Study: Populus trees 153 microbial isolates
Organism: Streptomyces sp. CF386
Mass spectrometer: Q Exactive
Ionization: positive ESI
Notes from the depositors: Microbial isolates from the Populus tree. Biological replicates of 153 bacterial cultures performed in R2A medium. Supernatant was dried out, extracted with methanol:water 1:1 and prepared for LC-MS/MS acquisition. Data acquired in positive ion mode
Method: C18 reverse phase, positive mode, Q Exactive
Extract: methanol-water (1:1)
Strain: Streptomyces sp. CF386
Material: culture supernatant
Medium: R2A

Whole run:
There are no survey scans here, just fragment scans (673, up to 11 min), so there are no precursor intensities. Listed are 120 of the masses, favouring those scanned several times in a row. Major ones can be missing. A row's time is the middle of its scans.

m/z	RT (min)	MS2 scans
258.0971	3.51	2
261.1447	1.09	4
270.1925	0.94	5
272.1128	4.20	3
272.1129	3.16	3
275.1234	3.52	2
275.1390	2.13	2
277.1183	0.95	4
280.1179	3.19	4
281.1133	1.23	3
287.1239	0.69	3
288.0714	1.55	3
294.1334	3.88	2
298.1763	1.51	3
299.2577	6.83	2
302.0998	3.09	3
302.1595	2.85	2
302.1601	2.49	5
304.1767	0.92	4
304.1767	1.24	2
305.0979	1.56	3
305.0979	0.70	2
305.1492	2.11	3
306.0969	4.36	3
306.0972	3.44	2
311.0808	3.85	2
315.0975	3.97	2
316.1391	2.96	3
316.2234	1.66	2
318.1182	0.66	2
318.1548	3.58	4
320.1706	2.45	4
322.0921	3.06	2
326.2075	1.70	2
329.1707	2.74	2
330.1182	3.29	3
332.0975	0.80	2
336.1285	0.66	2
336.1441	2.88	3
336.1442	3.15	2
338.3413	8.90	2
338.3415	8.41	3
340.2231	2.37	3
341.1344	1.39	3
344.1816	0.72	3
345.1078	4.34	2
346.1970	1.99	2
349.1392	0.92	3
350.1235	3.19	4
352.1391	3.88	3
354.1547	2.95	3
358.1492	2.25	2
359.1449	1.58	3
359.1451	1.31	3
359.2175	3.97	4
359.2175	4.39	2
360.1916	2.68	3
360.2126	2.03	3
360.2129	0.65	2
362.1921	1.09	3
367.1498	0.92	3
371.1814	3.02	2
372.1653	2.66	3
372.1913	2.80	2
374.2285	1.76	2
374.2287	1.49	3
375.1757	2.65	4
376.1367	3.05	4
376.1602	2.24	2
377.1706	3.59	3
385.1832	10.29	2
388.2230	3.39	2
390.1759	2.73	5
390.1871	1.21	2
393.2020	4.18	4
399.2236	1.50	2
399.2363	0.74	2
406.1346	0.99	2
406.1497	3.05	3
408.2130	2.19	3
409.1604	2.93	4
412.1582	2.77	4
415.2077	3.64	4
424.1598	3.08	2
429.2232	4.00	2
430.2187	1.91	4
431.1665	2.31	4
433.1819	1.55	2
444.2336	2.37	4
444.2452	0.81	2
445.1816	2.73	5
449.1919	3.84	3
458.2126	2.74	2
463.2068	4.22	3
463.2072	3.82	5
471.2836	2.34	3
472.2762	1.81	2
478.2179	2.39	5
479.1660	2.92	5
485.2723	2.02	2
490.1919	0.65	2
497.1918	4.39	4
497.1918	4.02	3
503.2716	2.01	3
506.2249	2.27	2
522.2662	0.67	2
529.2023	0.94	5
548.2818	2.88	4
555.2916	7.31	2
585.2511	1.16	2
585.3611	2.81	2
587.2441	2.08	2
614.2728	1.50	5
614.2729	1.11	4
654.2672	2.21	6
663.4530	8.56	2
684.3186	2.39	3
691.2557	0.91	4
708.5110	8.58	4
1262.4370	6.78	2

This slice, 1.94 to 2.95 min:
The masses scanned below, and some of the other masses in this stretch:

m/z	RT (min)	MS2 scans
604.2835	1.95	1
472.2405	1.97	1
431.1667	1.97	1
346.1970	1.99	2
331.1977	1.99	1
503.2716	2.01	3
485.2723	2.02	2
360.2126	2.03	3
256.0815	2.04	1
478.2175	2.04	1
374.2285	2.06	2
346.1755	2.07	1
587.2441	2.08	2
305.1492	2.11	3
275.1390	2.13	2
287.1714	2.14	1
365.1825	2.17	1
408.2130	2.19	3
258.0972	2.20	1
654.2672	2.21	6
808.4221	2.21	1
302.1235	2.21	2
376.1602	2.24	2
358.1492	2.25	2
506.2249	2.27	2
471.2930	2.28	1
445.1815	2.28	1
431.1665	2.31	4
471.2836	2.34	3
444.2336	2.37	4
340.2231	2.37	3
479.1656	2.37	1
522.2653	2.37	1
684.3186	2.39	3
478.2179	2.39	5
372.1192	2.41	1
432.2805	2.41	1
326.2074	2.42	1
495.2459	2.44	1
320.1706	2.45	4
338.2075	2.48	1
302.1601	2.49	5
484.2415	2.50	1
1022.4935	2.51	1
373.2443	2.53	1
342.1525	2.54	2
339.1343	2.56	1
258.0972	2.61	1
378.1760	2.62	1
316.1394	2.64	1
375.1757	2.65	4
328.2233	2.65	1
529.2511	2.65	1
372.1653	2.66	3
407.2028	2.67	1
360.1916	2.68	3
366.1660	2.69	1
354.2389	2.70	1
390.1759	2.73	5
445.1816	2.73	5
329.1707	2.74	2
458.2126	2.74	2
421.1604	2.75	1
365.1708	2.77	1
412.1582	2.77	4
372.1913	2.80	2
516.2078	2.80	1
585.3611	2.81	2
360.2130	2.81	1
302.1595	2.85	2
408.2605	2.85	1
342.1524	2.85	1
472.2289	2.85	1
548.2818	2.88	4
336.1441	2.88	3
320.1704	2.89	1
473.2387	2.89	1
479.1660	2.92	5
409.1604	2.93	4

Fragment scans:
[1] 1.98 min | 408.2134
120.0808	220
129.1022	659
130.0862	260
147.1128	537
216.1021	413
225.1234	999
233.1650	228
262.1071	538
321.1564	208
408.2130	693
Likely formula C20H29N3O6 ([M+H]+, ion C20H30N3O6+). Confidence 0.99.
Fragment ions:
  120.0808: C8H10N+
  129.1022: C6H13N2O+
  130.0862: C6H12NO2+
  147.1128: C6H15N2O2+
  216.1021: C13H14NO2+
  225.1234: C11H17N2O3+
  233.1650: C14H21N2O+
  262.1071: C14H16NO4+
  321.1564: C17H23NO5+•
  408.2130: precursor

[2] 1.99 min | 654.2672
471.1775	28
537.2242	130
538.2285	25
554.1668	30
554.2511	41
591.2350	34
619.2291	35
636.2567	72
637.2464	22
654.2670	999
Tentative formulas, best first: C33H40N3O11+, score 0.13. Neutral losses: H2O to 636.2567, H2O + NH3 to 619.2291.

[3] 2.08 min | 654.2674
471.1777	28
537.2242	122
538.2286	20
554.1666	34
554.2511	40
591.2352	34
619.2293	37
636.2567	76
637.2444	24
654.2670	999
Tentative formulas, best first: C33H40N3O11+, score 0.18; C34H44N3O6S2+, score 0.09. Neutral losses: H2O to 636.2567, H2O + NH3 to 619.2293.

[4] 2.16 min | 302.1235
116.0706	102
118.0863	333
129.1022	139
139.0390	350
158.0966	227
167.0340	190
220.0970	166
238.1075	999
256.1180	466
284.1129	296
Likely formula C13H19NO7 ([M+H]+, ion C13H20NO7+). Confidence 0.98.
Fragment ions:
  116.0706: C5H10NO2+
  118.0863: C5H12NO2+
  139.0390: C7H7O3+
  158.0966: C11H12N+
  167.0340: C8H7O4+
  220.0970: C12H14NO3+
  238.1075: C12H16NO4+ (CH2O2 + H2O lost)
  256.1180: C12H18NO5+ (CH2O2 lost)
  284.1129: C13H18NO6+ (H2O lost)

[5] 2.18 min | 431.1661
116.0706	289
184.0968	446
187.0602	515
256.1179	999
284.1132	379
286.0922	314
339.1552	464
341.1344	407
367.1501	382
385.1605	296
Likely formula C18H26N2O10 ([M+H]+, ion C18H27N2O10+). Confidence 0.79.
Fragment ions:
  116.0706: C5H10NO2+
  184.0968: C9H14NO3+
  187.0602: C8H11O5+
  256.1179: C12H18NO5+
  284.1132: C13H18NO6+
  286.0922: C12H16NO7+
  339.1552: C16H23N2O6+ (C2H4O4 lost)
  341.1344: C15H21N2O7+ (C3H6O3 lost)
  367.1501: C17H23N2O7+ (CH2O2 + H2O lost)
  385.1605: C17H25N2O8+ (CH2O2 lost)

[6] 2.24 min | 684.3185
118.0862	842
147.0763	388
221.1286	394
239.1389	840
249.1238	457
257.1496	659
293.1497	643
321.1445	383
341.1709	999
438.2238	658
Tentative formulas, best first: C28H50N3O16+, score 0.71. The first would be C28H49N3O16 as [M+H]+. Assuming C28H50N3O16+: assigned product ions: 341.1709 C16H25N2O6+, 321.1445 C16H21N2O5+, 293.1497 C15H21N2O4+, 257.1496 C12H21N2O4+, 249.1238 C13H17N2O3+, 239.1389 C12H19N2O3+, 221.1286 C12H17N2O2+, 147.0763 C5H11N2O3+, 118.0862 C5H12NO2+.

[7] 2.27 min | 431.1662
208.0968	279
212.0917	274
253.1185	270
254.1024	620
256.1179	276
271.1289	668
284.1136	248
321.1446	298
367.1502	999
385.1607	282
Likely formula C18H26N2O10 ([M+H]+, ion C18H27N2O10+). Confidence 0.90.
Fragment ions:
  208.0968: C11H14NO3+
  212.0917: C10H14NO4+
  253.1185: C12H17N2O4+
  254.1024: C12H16NO5+
  256.1179: C12H18NO5+
  271.1289: C12H19N2O5+
  284.1136: C13H18NO6+
  321.1446: C16H21N2O5+
  367.1502: C17H23N2O7+ (CH2O2 + H2O lost)
  385.1607: C17H25N2O8+ (CH2O2 lost)

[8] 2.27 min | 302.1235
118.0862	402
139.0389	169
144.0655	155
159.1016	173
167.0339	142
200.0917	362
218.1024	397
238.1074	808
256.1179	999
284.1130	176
Likely formula C13H19NO7 ([M+H]+, ion C13H20NO7+). Confidence 0.97.
Fragment ions:
  118.0862: C5H12NO2+
  139.0389: C7H7O3+
  144.0655: C6H10NO3+
  159.1016: C8H15O3+
  167.0339: C8H7O4+
  200.0917: C9H14NO4+
  218.1024: C9H16NO5+ (C4H4O2 lost)
  238.1074: C12H16NO4+ (CH2O2 + H2O lost)
  256.1179: C12H18NO5+ (CH2O2 lost)
  284.1130: C13H18NO6+ (H2O lost)

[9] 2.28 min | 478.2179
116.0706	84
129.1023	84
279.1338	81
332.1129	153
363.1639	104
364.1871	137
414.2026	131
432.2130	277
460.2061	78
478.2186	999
Likely formula C23H31N3O8 ([M+H]+, ion C23H32N3O8+). Confidence 0.96.
Fragment ions:
  116.0706: C5H10NO2+
  129.1023: C6H13N2O+
  279.1338: C14H19N2O4+
  332.1129: C17H18NO6+
  363.1639: C14H25N3O8+•
  364.1871: C18H26N3O5+
  414.2026: C22H28N3O5+ (CH2O2 + H2O lost)
  432.2130: C22H30N3O6+ (CH2O2 lost)
  478.2186: precursor

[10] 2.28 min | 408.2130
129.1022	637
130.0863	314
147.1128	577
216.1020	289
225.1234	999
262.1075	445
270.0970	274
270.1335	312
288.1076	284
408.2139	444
Likely formula C20H29N3O6 ([M+H]+, ion C20H30N3O6+). Confidence 0.97.
Fragment ions:
  129.1022: C6H13N2O+
  130.0863: C6H12NO2+
  147.1128: C6H15N2O2+
  216.1020: C13H14NO2+
  225.1234: C11H17N2O3+
  262.1075: C14H16NO4+
  270.0970: C12H16NO6+
  270.1335: C13H20NO5+
  408.2139: precursor

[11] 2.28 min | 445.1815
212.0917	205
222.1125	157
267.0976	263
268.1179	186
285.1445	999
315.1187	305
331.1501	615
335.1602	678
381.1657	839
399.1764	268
Likely formula C19H28N2O10 ([M+H]+, ion C19H29N2O10+). Confidence 0.91.
Fragment ions:
  212.0917: C10H14NO4+
  222.1125: C12H16NO3+
  267.0976: C12H15N2O5+
  268.1179: C13H18NO5+
  285.1445: C13H21N2O5+
  315.1187: C13H19N2O7+
  331.1501: C14H23N2O7+
  335.1602: C17H23N2O5+
  381.1657: C18H25N2O7+ (CH2O2 + H2O lost)
  399.1764: C18H27N2O8+ (CH2O2 lost)

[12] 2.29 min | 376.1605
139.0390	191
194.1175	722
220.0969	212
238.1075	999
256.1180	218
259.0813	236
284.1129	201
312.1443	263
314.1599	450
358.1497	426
The ion is C16H26NO9+. Confidence 0.99.
Fragment ions:
  139.0390: C7H7O3+
  194.1175: C11H16NO2+
  238.1075: C12H16NO4+
  256.1180: C12H18NO5+
  259.0813: C11H15O7+
  284.1129: C13H18NO6+ (C3H8O3 lost)
  312.1443: C15H22NO6+ (CH2O2 + H2O lost)
  314.1599: C15H24NO6+ (CH2O3 lost)
  358.1497: C16H24NO8+ (H2O lost)

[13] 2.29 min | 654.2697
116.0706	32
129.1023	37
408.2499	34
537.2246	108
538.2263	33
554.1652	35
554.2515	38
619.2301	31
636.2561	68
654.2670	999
Ion C32H38F2N7O4S+; neutral C32H37F2N7O4S, RDBE 17; structure open.
Fragment ions:
  116.0706: C5H10NO2+
  129.1023: C6H13N2O+
  554.1652: C27H26F2N5O4S+
  619.2301: C32H33F2N6O3S+ (H2O + NH3 lost)
  636.2561: C32H36F2N7O3S+ (H2O lost)
  654.2670: precursor

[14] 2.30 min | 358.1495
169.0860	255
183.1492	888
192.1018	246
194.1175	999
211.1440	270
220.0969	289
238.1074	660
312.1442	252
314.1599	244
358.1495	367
The ion is C16H24NO8+. Confidence 1.00.
Fragment ions:
  169.0860: C9H13O3+
  192.1018: C11H14NO2+
  194.1175: C11H16NO2+
  220.0969: C12H14NO3+
  238.1074: C12H16NO4+
  312.1442: C15H22NO6+ (CH2O2 lost)
  314.1599: C15H24NO6+ (CO2 lost)
  358.1495: precursor

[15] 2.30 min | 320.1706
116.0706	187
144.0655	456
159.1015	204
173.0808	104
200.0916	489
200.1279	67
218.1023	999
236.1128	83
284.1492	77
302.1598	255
Likely formula C14H25NO7 ([M+H]+, ion C14H26NO7+). Confidence 0.89.
Fragment ions:
  116.0706: C5H10NO2+
  144.0655: C6H10NO3+
  159.1015: C8H15O3+
  173.0808: C8H13O4+
  200.0916: C9H14NO4+
  200.1279: C10H18NO3+
  218.1023: C9H16NO5+
  236.1128: C9H18NO6+ (C5H8O lost)
  284.1492: C14H22NO5+ (2 H2O lost)
  302.1598: C14H24NO6+ (H2O lost)

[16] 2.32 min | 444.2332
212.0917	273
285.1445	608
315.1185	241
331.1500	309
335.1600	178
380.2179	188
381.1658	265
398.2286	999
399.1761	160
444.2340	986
Likely formula C20H33N3O8 ([M+H]+, ion C20H34N3O8+). Confidence 0.91.
Fragment ions:
  212.0917: C10H14NO4+
  285.1445: C13H21N2O5+
  315.1185: C13H19N2O7+
  331.1500: C14H23N2O7+
  335.1600: C17H23N2O5+
  380.2179: C19H30N3O5+ (CH2O2 + H2O lost)
  381.1658: C18H25N2O7+
  398.2286: C19H32N3O6+ (CH2O2 lost)
  399.1761: C18H27N2O8+ (C2H7N lost)
  444.2340: precursor

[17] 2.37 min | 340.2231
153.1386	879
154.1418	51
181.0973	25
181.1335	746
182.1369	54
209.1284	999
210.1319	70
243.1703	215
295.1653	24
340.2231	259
Likely formula C17H29N3O4 ([M+H]+, ion C17H30N3O4+). Confidence 0.98.
Fragment ions:
  153.1386: C9H17N2+
  181.1335: C10H17N2O+
  209.1284: C11H17N2O2+
  243.1703: C12H23N2O3+ (C5H7NO lost)
  340.2231: precursor

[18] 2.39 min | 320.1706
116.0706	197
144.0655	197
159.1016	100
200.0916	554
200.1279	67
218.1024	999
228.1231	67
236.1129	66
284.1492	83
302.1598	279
Likely formula C14H25NO7 ([M+H]+, ion C14H26NO7+). Confidence 0.89.
Fragment ions:
  116.0706: C5H10NO2+
  144.0655: C6H10NO3+
  159.1016: C8H15O3+
  200.0916: C9H14NO4+
  200.1279: C10H18NO3+
  218.1024: C9H16NO5+
  228.1231: C11H18NO4+ (C3H8O3 lost)
  236.1129: C9H18NO6+ (C5H8O lost)
  284.1492: C14H22NO5+ (2 H2O lost)
  302.1598: C14H24NO6+ (H2O lost)

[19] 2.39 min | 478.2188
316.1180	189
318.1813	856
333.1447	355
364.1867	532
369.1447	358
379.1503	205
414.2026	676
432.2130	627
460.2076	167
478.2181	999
Likely formula C23H31N3O8 ([M+H]+, ion C23H32N3O8+). Confidence 0.91. Class: Carboxylic acids and derivatives.
Fragment ions:
  316.1180: C17H18NO5+
  318.1813: C17H24N3O3+
  333.1447: C17H21N2O5+
  364.1867: C18H26N3O5+
  369.1447: C20H21N2O5+
  379.1503: C18H23N2O7+ (C5H9NO lost)
  414.2026: C22H28N3O5+ (CH2O2 + H2O lost)
  432.2130: C22H30N3O6+ (CH2O2 lost)
  460.2076: C23H30N3O7+ (H2O lost)
  478.2181: precursor

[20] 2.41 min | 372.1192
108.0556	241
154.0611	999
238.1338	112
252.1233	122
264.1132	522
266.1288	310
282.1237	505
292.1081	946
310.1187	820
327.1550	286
Likely formula C18H17N3O6 ([M+H]+, ion C18H18N3O6+). Confidence 0.75.
Fragment ions:
  108.0556: C5H6N3+
  154.0611: C6H8N3O2+
  238.1338: C15H16N3+
  264.1132: C16H14N3O+
  266.1288: C16H16N3O+
  282.1237: C16H16N3O2+ (C2H2O4 lost)
  292.1081: C17H14N3O2+ (CH4O4 lost)
  310.1187: C17H16N3O3+ (CH2O3 lost)

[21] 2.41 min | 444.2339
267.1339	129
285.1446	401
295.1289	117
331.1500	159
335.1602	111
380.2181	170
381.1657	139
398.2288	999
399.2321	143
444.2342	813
Likely formula C20H33N3O8 ([M+H]+, ion C20H34N3O8+). Confidence 0.93.
Fragment ions:
  267.1339: C13H19N2O4+
  285.1446: C13H21N2O5+
  295.1289: C14H19N2O5+
  331.1500: C14H23N2O7+
  335.1602: C17H23N2O5+
  380.2181: C19H30N3O5+ (CH2O2 + H2O lost)
  381.1657: C18H25N2O7+
  398.2288: C19H32N3O6+ (CH2O2 lost)
  444.2342: precursor

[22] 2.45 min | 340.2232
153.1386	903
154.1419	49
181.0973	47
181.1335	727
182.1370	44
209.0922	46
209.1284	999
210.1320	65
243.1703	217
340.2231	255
Likely formula C17H29N3O4 ([M+H]+, ion C17H30N3O4+). Confidence 0.98.
Fragment ions:
  153.1386: C9H17N2+
  181.0973: C9H13N2O2+
  181.1335: C10H17N2O+
  209.0922: C10H13N2O3+
  209.1284: C11H17N2O2+
  243.1703: C12H23N2O3+ (C5H7NO lost)
  340.2231: precursor

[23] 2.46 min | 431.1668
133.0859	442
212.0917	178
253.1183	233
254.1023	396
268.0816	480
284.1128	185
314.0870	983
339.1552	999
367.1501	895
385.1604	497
Tentative composition C18H27N2O10+. Confidence 0.67.
Fragment ions:
  133.0859: C6H13O3+
  212.0917: C10H14NO4+
  253.1183: C12H17N2O4+
  254.1023: C12H16NO5+
  268.0816: C12H14NO6+
  284.1128: C13H18NO6+
  314.0870: C13H16NO8+
  339.1552: C16H23N2O6+ (C2H4O4 lost)
  367.1501: C17H23N2O7+ (CH2O2 + H2O lost)
  385.1604: C17H25N2O8+ (CH2O2 lost)

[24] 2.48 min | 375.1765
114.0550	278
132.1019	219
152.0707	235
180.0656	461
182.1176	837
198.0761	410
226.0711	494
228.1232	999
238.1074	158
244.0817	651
Likely formula C16H26N2O8 ([M+H]+, ion C16H27N2O8+). Confidence 0.96.
Fragment ions:
  114.0550: C5H8NO2+
  132.1019: C6H14NO2+
  152.0707: C8H10NO2+
  180.0656: C9H10NO3+
  182.1176: C10H16NO2+
  198.0761: C9H12NO4+
  226.0711: C10H12NO5+
  228.1232: C11H18NO4+
  238.1074: C12H16NO4+
  244.0817: C10H14NO6+

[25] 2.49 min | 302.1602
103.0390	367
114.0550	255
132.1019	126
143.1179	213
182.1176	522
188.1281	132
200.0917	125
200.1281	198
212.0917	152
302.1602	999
Elutes with scan 15, and together they fit one molecule, C14H25NO7, as [M+H]+ there and [M+H-H2O]+ here. That would make the ion C14H24NO6+.
Fragment ions:
  103.0390: C4H7O3+
  114.0550: C5H8NO2+
  132.1019: C6H14NO2+
  182.1176: C10H16NO2+
  188.1281: C9H18NO3+
  200.0917: C9H14NO4+
  200.1281: C10H18NO3+
  212.0917: C10H14NO4+ (C4H10O2 lost)
  302.1602: precursor

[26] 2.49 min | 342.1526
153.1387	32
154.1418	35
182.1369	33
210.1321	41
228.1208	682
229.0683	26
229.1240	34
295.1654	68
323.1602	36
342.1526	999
Likely formula C14H25NO7 ([M+Na]+, ion C14H25NNaO7+). Confidence 0.93. Class: Carboxylic acids and derivatives. Another ion of the same compound would help confirm this.
Fragment ions:
  228.1208: C9H19NNaO4+
  342.1526: precursor

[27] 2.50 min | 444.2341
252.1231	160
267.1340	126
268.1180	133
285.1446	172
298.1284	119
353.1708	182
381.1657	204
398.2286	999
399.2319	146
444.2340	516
Likely formula C20H33N3O8 ([M+H]+, ion C20H34N3O8+). Confidence 0.93.
Fragment ions:
  252.1231: C13H18NO4+
  267.1340: C13H19N2O4+
  268.1180: C13H18NO5+
  285.1446: C13H21N2O5+
  298.1284: C14H20NO6+
  353.1708: C17H25N2O6+ (C3H9NO2 lost)
  381.1657: C18H25N2O7+
  398.2286: C19H32N3O6+ (CH2O2 lost)
  444.2340: precursor

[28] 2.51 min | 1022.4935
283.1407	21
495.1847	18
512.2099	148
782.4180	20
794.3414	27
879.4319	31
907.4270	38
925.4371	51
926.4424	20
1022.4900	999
Unassigned.

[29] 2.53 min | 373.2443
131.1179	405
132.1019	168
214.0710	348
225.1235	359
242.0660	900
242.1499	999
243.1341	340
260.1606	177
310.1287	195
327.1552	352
Likely formula C17H32N4O5 ([M+H]+, ion C17H33N4O5+). Confidence 0.97.
Fragment ions:
  131.1179: C6H15N2O+
  132.1019: C6H14NO2+
  214.0710: C9H12NO5+
  225.1235: C11H17N2O3+
  242.1499: C11H20N3O3+
  243.1341: C11H19N2O4+
  260.1606: C11H22N3O4+

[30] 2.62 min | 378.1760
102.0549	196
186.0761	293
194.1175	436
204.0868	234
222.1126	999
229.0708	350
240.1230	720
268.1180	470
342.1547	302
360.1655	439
Tentative formulas, best first: C16H28NO9+, score 0.95. Assuming C16H28NO9+: fragment formulas: 360.1655 C16H26NO8+, 342.1547 C16H24NO7+, 268.1180 C13H18NO5+, 240.1230 C12H18NO4+, 229.0708 C10H13O6+, 204.0868 C8H14NO5+, 194.1175 C11H16NO2+, 186.0761 C8H12NO4+, 102.0549 C4H8NO2+. Neutral losses: H2O to 360.1655, 2 H2O to 342.1547.

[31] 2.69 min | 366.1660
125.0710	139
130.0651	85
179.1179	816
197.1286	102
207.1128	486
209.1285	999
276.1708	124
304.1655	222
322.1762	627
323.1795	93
Likely formula C17H23N3O6 ([M+H]+, ion C17H24N3O6+). Confidence 0.72.
Fragment ions:
  125.0710: C6H9N2O+
  130.0651: C9H8N+
  179.1179: C10H15N2O+
  197.1286: C10H17N2O2+
  207.1128: C11H15N2O2+
  209.1285: C11H17N2O2+
  276.1708: C15H22N3O2+ (C2H2O4 lost)
  304.1655: C16H22N3O3+ (CH2O3 lost)
  322.1762: C16H24N3O4+ (CO2 lost)

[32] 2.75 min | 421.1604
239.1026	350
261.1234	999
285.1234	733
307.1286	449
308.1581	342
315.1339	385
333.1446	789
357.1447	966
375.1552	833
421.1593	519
Likely formula C20H24N2O8 ([M+H]+, ion C20H25N2O8+). Confidence 0.96. Class: Carboxylic acids and derivatives.
Fragment ions:
  239.1026: C11H15N2O4+
  261.1234: C14H17N2O3+
  285.1234: C16H17N2O3+
  307.1286: C15H19N2O5+
  315.1339: C17H19N2O4+
  333.1446: C17H21N2O5+ (C3H4O3 lost)
  357.1447: C19H21N2O5+ (CH2O2 + H2O lost)
  375.1552: C19H23N2O6+ (CH2O2 lost)
  421.1593: precursor

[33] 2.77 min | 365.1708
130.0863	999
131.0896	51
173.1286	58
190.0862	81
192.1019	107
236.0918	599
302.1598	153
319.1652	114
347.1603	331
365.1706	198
Likely formula C18H24N2O6 ([M+H]+, ion C18H25N2O6+). Confidence 0.74.
Fragment ions:
  130.0863: C6H12NO2+
  173.1286: C8H17N2O2+
  190.0862: C11H12NO2+
  192.1019: C11H14NO2+
  236.0918: C12H14NO4+
  319.1652: C17H23N2O4+ (CH2O2 lost)
  347.1603: C18H23N2O5+ (H2O lost)
  365.1706: precursor

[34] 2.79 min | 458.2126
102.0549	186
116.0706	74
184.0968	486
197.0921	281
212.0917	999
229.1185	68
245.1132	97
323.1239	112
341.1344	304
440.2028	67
Likely formula C20H31N3O9 ([M+H]+, ion C20H32N3O9+). Confidence 0.92.
Fragment ions:
  102.0549: C4H8NO2+
  116.0706: C5H10NO2+
  184.0968: C9H14NO3+
  197.0921: C9H13N2O3+
  212.0917: C10H14NO4+
  229.1185: C10H17N2O4+
  245.1132: C10H17N2O5+
  323.1239: C15H19N2O6+
  341.1344: C15H21N2O7+
  440.2028: C20H30N3O8+ (H2O lost)

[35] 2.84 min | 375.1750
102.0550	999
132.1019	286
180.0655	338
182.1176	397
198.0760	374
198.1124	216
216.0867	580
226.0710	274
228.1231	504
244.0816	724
Likely formula C16H26N2O8 ([M+H]+, ion C16H27N2O8+). Confidence 1.00.
Fragment ions:
  102.0550: C4H8NO2+
  132.1019: C6H14NO2+
  180.0655: C9H10NO3+
  182.1176: C10H16NO2+
  198.0760: C9H12NO4+
  198.1124: C10H16NO3+
  216.0867: C9H14NO5+
  226.0710: C10H12NO5+
  228.1231: C11H18NO4+
  244.0816: C10H14NO6+

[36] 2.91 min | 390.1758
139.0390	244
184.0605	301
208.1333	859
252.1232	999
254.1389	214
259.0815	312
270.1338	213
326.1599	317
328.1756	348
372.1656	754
The ion is C17H28NO9+. Confidence 0.99.
Fragment ions:
  139.0390: C7H7O3+
  184.0605: C8H10NO4+
  208.1333: C12H18NO2+
  252.1232: C13H18NO4+
  254.1389: C13H20NO4+
  259.0815: C11H15O7+
  270.1338: C13H20NO5+
  326.1599: C16H24NO6+ (CH2O2 + H2O lost)
  328.1756: C16H26NO6+ (CH2O3 lost)
  372.1656: C17H26NO8+ (H2O lost)

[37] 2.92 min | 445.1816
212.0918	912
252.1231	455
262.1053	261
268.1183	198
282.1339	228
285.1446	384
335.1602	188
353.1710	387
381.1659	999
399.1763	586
Likely formula C19H28N2O10 ([M+H]+, ion C19H29N2O10+). Confidence 0.75.
Fragment ions:
  212.0918: C10H14NO4+
  252.1231: C13H18NO4+
  268.1183: C13H18NO5+
  282.1339: C14H20NO5+
  285.1446: C13H21N2O5+
  335.1602: C17H23N2O5+
  353.1710: C17H25N2O6+ (C2H4O4 lost)
  381.1659: C18H25N2O7+ (CH2O2 + H2O lost)
  399.1763: C18H27N2O8+ (CH2O2 lost)

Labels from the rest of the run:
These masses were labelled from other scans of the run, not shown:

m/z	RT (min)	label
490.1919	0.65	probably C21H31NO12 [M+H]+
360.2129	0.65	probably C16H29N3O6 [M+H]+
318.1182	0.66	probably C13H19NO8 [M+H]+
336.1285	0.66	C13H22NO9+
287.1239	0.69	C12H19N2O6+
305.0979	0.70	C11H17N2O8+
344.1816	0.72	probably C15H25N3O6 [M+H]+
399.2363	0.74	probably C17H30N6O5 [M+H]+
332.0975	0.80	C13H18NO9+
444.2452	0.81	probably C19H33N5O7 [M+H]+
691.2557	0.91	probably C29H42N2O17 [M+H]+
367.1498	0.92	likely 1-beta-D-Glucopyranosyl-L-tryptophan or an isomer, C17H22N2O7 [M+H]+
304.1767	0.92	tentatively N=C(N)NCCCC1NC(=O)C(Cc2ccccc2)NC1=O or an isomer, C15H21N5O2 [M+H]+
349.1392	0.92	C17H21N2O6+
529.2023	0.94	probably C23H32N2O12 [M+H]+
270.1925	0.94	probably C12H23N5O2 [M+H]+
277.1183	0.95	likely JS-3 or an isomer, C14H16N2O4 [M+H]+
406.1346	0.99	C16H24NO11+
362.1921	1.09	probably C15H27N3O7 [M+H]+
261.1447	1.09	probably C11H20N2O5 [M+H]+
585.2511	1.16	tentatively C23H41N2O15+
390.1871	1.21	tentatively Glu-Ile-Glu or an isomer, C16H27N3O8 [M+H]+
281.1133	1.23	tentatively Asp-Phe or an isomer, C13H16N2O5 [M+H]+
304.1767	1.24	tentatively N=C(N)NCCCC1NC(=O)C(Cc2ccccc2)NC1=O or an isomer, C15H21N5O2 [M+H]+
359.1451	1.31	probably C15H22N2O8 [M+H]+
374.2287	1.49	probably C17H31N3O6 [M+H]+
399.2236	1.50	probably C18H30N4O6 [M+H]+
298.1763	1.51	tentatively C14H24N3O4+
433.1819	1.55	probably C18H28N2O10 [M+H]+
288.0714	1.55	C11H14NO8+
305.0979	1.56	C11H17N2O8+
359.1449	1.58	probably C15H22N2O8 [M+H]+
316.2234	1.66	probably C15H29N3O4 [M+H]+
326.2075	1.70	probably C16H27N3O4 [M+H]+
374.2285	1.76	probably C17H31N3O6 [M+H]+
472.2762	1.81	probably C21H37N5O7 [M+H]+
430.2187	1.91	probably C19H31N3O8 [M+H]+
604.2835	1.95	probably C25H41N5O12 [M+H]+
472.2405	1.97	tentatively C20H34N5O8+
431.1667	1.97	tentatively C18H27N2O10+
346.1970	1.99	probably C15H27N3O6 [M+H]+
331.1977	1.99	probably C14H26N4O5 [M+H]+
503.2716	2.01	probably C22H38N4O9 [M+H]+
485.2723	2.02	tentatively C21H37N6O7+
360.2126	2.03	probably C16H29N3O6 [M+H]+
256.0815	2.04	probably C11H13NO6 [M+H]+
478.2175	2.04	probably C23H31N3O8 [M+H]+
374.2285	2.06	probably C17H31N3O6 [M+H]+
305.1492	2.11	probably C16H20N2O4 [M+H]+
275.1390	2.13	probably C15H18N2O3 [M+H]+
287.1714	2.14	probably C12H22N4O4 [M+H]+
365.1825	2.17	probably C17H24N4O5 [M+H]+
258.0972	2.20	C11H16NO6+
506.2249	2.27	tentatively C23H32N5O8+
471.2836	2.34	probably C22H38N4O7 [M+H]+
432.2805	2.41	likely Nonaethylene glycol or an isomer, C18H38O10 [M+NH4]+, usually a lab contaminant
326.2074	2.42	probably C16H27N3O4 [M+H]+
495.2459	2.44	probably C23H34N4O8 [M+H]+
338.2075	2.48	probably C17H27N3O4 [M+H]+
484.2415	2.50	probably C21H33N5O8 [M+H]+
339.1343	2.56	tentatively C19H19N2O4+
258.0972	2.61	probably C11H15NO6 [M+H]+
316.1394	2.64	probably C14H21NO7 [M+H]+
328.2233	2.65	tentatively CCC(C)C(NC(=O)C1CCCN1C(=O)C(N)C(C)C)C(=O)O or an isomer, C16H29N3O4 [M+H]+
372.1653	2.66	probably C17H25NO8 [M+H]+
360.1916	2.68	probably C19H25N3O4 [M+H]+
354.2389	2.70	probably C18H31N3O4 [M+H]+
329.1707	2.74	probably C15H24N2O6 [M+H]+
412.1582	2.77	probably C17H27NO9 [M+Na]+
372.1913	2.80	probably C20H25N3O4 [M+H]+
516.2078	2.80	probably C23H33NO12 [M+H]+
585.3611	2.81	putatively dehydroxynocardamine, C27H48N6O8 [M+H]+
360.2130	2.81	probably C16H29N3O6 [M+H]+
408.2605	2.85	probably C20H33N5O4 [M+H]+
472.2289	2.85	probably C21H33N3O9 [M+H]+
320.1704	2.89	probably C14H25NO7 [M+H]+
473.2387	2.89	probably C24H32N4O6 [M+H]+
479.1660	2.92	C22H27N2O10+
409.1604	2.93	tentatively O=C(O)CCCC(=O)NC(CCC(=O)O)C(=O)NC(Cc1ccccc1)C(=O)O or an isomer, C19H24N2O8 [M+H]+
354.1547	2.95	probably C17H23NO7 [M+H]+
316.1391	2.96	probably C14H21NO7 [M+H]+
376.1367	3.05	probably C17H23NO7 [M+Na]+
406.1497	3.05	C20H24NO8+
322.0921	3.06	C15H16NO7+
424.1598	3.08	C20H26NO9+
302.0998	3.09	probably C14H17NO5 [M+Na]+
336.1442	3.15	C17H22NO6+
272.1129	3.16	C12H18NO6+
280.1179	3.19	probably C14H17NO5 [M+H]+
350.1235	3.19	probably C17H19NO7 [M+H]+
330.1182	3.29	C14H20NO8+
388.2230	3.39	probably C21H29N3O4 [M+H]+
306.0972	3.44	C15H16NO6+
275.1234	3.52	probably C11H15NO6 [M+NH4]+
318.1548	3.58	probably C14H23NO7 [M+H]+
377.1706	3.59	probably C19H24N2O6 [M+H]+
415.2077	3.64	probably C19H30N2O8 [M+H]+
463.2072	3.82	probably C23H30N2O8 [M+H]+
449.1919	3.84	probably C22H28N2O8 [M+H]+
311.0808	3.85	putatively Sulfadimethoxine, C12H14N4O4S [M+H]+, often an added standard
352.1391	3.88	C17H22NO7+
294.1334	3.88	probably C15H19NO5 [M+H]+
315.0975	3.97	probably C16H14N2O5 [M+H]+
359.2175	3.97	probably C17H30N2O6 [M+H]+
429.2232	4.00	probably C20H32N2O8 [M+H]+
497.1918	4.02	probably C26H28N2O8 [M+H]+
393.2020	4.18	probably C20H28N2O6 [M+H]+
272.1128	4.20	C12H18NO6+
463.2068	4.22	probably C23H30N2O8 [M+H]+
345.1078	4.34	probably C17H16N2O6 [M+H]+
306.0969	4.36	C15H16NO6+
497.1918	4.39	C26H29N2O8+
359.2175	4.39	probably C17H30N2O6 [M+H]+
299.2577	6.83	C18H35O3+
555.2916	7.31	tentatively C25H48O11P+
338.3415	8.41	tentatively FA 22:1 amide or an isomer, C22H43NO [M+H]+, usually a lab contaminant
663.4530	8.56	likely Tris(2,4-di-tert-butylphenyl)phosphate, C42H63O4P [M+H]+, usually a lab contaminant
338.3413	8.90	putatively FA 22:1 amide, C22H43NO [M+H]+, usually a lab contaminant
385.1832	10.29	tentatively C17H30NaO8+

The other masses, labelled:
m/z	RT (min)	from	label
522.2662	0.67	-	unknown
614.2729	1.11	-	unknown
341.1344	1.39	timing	probably [M+H-H2O]+ of the molecule that gives 359.1451 (C15H22N2O8)
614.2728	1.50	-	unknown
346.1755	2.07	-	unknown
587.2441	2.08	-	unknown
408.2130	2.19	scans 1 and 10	probably C20H29N3O6 [M+H]+
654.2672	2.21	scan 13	C32H38F2N7O4S+
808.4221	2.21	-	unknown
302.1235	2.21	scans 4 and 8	probably C13H19NO7 [M+H]+
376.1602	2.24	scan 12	C16H26NO9+
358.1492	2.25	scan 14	C16H24NO8+
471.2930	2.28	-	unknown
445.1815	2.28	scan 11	probably C19H28N2O10 [M+H]+
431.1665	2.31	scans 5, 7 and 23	probably C18H26N2O10 [M+H]+
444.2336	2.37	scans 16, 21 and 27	probably C20H33N3O8 [M+H]+
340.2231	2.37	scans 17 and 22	probably C17H29N3O4 [M+H]+
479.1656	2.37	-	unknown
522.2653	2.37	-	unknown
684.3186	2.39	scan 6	unknown
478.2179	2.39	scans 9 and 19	probably C23H31N3O8 [M+H]+
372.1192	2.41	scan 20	probably C18H17N3O6 [M+H]+
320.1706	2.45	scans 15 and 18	probably C14H25NO7 [M+H]+
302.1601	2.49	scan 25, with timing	probably [M+H-H2O]+ of the molecule that gives 320.1706 (C14H25NO7)
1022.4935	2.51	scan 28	unknown
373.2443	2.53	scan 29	probably C17H32N4O5 [M+H]+
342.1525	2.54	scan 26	probably C14H25NO7 [M+Na]+
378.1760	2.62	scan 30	unknown
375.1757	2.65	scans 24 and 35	probably C16H26N2O8 [M+H]+
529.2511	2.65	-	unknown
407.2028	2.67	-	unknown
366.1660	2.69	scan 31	probably C17H23N3O6 [M+H]+
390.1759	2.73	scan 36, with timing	probably [M+H]+ of the molecule that gives 412.1582 (C17H27NO9)
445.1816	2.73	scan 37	probably C19H28N2O10 [M+H]+
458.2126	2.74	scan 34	probably C20H31N3O9 [M+H]+
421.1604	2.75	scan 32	probably C20H24N2O8 [M+H]+
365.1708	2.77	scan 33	probably C18H24N2O6 [M+H]+
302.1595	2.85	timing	probably [M+H-H2O]+ of the molecule that gives 320.1704 (C14H25NO7)
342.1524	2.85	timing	probably [M+Na]+ of the molecule that gives 320.1704 (C14H25NO7)
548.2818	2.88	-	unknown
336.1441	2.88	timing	probably [M+H-H2O]+ of the molecule that gives 354.1547 (C17H23NO7)
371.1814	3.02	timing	probably [M+NH4]+ of the molecule that gives 354.1547 (C17H23NO7)
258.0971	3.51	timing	probably [M+H]+ of the molecule that gives 275.1234 (C11H15NO6)
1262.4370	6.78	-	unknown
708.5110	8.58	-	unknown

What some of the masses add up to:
- At 1.31 min, 2 masses probably come from one molecule, C15H22N2O8: 359.1451 [M+H]+ and 341.1344 [M+H-H2O]+.
- At 2.45 min, 2 masses probably come from one molecule, C14H25NO7: 320.1706 [M+H]+ and 302.1601 [M+H-H2O]+.
- At 2.77 min, 2 masses probably come from one molecule, C17H27NO9: 412.1582 [M+Na]+ and 390.1759 [M+H]+.
- At 2.89 min, 3 masses probably come from one molecule, C14H25NO7: 320.1704 [M+H]+, 342.1524 [M+Na]+ and 302.1595 [M+H-H2O]+.
- At 2.95 min, 3 masses probably come from one molecule, C17H23NO7: 354.1547 [M+H]+, 371.1814 [M+NH4]+ and 336.1441 [M+H-H2O]+.
- At 3.52 min, 2 masses probably come from one molecule, C11H15NO6: 275.1234 [M+NH4]+ and 258.0971 [M+H]+.